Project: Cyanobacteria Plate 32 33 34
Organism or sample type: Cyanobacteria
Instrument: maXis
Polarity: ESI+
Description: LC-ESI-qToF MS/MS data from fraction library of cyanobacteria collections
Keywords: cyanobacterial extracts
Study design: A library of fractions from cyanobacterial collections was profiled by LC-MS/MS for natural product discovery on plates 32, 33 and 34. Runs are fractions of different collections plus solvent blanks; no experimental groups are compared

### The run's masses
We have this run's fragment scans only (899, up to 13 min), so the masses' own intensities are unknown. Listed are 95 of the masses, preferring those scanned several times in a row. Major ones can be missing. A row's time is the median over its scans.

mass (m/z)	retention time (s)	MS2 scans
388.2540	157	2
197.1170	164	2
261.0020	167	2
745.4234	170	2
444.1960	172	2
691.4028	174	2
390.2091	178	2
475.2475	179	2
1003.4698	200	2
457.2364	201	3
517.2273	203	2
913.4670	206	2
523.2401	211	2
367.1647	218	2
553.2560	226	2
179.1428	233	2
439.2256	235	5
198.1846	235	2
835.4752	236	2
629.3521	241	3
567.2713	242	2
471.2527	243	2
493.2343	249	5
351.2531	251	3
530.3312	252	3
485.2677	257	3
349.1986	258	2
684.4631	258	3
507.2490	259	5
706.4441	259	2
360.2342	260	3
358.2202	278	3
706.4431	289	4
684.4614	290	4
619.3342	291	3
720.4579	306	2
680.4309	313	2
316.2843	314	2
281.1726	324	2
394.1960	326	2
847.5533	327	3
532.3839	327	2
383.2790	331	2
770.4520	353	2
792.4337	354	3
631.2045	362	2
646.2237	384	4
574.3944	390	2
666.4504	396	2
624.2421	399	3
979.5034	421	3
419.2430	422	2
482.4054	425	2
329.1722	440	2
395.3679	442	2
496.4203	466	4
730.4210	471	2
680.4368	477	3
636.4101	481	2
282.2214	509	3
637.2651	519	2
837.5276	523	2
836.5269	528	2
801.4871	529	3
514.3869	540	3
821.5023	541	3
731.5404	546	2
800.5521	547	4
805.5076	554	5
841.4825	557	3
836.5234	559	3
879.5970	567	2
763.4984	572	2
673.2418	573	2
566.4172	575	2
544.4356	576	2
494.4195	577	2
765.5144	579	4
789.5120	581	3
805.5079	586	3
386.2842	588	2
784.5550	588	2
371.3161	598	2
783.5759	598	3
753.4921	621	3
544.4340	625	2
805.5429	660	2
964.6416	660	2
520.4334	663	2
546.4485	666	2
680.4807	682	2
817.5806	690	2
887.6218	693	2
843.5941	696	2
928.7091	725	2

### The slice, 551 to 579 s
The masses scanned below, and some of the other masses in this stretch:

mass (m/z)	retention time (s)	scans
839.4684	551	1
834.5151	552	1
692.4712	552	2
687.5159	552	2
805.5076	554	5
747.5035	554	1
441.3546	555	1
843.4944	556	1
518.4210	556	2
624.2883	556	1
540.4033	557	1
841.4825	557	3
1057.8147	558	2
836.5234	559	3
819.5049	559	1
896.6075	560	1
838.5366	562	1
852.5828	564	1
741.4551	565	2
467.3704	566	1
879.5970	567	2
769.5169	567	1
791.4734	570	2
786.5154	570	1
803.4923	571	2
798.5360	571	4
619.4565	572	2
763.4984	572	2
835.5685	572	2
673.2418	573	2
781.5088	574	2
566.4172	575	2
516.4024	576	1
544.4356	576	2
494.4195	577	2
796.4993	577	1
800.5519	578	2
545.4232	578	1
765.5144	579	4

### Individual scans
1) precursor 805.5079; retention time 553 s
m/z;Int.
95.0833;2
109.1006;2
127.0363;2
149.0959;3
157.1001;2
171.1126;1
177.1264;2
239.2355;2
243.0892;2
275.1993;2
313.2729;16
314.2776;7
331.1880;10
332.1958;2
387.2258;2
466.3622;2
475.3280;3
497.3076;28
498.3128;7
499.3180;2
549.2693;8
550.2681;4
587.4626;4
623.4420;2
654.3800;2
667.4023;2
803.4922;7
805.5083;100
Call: Fragments with one fitting formula: 109.1006 C8H13+. Formula: undetermined. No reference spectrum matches.

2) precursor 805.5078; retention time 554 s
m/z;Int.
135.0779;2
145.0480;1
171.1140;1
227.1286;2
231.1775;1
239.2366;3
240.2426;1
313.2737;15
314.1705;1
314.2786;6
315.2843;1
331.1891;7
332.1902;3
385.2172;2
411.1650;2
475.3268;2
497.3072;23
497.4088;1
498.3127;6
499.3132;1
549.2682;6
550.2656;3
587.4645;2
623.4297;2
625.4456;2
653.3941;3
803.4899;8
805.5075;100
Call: Formula: undetermined. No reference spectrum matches.

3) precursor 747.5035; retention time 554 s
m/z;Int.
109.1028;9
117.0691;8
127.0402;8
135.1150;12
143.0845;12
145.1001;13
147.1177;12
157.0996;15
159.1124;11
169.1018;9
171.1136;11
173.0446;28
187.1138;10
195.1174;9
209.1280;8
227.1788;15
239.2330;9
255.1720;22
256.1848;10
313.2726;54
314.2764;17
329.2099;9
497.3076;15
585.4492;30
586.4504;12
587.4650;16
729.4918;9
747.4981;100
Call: Losses from the precursor: H2O to 729.4918, C6H10O5 to 585.4492. Fragments with one fitting formula: 169.1018 C13H13+, 147.1177 C11H15+. Formula: undetermined. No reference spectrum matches.

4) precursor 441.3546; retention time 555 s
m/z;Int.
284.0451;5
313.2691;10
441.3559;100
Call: Best ion formula, uncertain: C24H50NaO5+. This ion alone may not settle the call.

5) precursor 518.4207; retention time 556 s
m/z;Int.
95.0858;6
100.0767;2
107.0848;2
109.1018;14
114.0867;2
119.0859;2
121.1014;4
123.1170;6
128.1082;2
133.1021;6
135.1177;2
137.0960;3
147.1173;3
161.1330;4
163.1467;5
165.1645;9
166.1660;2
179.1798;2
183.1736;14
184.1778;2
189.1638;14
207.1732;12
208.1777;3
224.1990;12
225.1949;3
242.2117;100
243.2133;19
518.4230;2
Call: Assigned product ions: 242.2117 C14H28NO2+, 189.1638 C14H21+, 183.1736 C12H23O+, 109.1018 C8H13+. Best ion formula, uncertain: C32H56NO4+.

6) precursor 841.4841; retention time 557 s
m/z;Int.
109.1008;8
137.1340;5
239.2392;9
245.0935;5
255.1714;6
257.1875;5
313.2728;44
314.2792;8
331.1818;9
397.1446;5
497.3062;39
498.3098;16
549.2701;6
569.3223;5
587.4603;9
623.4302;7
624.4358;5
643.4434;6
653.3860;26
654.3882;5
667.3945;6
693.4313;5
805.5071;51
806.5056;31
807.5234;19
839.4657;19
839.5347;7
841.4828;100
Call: Losses from the precursor: HCl to 805.5071. Fragments with one fitting formula: 109.1008 C8H13+. Formula: undetermined. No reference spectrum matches.

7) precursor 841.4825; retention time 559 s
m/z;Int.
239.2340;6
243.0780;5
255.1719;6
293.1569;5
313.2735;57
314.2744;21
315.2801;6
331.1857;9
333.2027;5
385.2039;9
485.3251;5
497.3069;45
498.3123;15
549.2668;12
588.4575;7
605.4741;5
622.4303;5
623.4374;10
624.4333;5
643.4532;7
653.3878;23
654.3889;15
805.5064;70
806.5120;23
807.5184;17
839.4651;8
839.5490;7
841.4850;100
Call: Losses from the precursor: HCl to 805.5064. Formula: undetermined. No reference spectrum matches.

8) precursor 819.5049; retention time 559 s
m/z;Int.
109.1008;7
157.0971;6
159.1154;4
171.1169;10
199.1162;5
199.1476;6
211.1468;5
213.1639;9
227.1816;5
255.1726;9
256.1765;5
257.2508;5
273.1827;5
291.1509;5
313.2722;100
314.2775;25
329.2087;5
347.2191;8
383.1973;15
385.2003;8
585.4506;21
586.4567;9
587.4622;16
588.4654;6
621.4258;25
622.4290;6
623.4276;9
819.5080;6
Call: Best ion formula, uncertain: C42H76O13P+.

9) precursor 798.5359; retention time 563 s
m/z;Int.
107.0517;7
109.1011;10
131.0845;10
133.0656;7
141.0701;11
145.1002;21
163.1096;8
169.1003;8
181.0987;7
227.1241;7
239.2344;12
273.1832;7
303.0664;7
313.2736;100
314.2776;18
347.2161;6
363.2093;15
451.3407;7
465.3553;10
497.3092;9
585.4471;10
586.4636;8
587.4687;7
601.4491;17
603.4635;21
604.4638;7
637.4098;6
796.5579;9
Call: Fragments with one fitting formula: 141.0701 C11H9+, 109.1011 C8H13+. Formula: undetermined. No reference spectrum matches.

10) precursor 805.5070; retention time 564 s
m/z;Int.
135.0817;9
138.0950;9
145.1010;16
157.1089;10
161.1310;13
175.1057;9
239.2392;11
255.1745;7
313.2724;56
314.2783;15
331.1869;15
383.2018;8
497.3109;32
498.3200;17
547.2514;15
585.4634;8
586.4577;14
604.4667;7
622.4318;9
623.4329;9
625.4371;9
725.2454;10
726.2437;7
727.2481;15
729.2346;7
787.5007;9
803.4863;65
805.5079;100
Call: Best ion formula, uncertain: C43H74NaO12+. This scan alone may not settle the call.

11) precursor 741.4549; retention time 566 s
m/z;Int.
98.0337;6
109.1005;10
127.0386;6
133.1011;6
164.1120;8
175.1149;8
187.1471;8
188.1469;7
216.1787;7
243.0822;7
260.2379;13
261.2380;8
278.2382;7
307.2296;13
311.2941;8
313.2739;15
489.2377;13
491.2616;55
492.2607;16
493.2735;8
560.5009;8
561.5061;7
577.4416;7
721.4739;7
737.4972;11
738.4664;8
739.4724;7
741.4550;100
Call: Fragments with one fitting formula: 133.1011 C10H13+, 109.1005 C8H13+. Formula: undetermined. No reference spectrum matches.

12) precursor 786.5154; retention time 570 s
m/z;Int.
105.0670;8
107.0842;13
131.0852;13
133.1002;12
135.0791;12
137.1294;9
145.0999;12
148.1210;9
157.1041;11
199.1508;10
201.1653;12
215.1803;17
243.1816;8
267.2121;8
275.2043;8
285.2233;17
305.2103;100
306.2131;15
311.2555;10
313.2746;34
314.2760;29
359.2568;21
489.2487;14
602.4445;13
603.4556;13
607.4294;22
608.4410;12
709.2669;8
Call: Fragments: 313.2746 C19H37O3+, 305.2103 C19H29O3+. Formula only (level 4): ion C45H72NO10+; adduct uncertain.

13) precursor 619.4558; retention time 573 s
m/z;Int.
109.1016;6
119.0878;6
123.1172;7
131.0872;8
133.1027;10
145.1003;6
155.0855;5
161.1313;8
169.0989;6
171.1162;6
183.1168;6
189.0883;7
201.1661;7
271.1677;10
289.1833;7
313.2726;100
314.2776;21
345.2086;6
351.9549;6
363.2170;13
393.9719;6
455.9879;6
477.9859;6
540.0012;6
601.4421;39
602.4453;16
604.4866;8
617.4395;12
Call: Losses from the precursor: H2O to 601.4421. Fragments with one fitting formula: 171.1162 C13H15+, 155.0855 C12H11+, 123.1172 C9H15+, 109.1016 C8H13+. Formula: undetermined. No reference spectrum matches.

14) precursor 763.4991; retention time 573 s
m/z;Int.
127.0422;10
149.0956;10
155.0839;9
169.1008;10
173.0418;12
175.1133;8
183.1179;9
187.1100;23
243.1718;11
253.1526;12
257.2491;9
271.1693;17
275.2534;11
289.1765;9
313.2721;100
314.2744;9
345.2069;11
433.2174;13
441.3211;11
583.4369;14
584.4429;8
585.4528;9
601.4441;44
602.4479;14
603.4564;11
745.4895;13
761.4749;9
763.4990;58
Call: Losses from the precursor: H2O to 745.4895, C6H10O5 to 601.4441, C6H12O6 to 583.4369. Fragments with one fitting formula: 169.1008 C13H13+. Formula: undetermined. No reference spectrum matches.

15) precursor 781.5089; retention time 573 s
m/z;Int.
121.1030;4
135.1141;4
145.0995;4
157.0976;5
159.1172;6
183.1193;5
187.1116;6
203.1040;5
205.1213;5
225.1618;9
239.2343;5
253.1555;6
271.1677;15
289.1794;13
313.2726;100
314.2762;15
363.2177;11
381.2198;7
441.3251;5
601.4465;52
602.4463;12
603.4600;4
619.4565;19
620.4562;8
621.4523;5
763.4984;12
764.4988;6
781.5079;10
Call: Losses from the precursor: H2O to 763.4984, C6H10O5 to 619.4565, C6H12O6 to 601.4465. Fragments with one fitting formula: 159.1172 C12H15+. Formula: undetermined. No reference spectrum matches.

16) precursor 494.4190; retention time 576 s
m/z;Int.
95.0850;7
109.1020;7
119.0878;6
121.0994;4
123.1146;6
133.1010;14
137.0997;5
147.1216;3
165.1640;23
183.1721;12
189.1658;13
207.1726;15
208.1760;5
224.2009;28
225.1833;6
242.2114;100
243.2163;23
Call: Peaks explained: 242.2114 C14H28NO2+, 224.2009 C14H26NO+, 165.1640 C12H21+. Best ion formula, uncertain: C30H56NO4+.

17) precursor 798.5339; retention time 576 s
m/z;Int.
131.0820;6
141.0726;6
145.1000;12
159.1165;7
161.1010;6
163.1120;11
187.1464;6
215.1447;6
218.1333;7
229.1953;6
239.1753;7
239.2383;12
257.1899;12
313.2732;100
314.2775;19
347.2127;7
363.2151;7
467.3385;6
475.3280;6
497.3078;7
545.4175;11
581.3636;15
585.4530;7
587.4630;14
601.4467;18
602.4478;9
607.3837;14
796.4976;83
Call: Fragments with one fitting formula: 159.1165 C12H15+. Formula: undetermined. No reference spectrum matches.

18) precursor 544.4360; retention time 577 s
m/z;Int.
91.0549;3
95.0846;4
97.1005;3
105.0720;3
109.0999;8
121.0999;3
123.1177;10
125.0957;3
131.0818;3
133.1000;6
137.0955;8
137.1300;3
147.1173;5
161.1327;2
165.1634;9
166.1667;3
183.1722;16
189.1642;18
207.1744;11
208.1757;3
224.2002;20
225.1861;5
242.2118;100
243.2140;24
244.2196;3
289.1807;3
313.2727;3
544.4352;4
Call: Assigned ions: 242.2118 C14H28NO2+, 224.2002 C14H26NO+, 189.1642 C14H21+. Best ion formula, uncertain: C34H58NO4+.

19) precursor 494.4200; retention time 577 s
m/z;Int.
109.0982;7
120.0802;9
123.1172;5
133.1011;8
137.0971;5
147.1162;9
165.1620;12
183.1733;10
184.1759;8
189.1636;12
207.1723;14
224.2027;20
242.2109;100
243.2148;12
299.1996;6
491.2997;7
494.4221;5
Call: Assigned product ions: 242.2109 C14H28NO2+, 189.1636 C14H21+, 183.1733 C12H23O+. Best ion formula, uncertain: C30H56NO4+.

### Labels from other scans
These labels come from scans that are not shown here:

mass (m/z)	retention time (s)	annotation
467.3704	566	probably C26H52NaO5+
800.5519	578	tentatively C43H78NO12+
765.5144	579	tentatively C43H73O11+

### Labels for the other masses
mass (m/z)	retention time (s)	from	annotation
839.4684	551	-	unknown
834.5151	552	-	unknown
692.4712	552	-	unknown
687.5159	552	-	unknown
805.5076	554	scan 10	tentatively C43H74NaO12+
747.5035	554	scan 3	unknown
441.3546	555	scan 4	tentatively C24H50NaO5+
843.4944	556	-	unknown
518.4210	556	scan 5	tentatively C32H56NO4+
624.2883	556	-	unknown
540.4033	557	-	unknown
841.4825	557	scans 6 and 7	unknown
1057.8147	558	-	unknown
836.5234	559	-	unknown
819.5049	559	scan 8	tentatively C42H76O13P+
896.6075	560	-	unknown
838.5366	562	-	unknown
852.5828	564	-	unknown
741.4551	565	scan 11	unknown
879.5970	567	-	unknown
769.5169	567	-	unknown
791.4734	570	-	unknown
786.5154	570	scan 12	C45H72NO10+
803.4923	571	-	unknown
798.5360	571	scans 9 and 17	unknown
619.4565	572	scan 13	unknown
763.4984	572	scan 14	unknown
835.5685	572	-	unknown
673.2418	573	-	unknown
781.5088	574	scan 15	unknown
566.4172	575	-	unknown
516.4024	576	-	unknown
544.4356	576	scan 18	tentatively C34H58NO4+
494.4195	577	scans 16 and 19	tentatively C30H56NO4+
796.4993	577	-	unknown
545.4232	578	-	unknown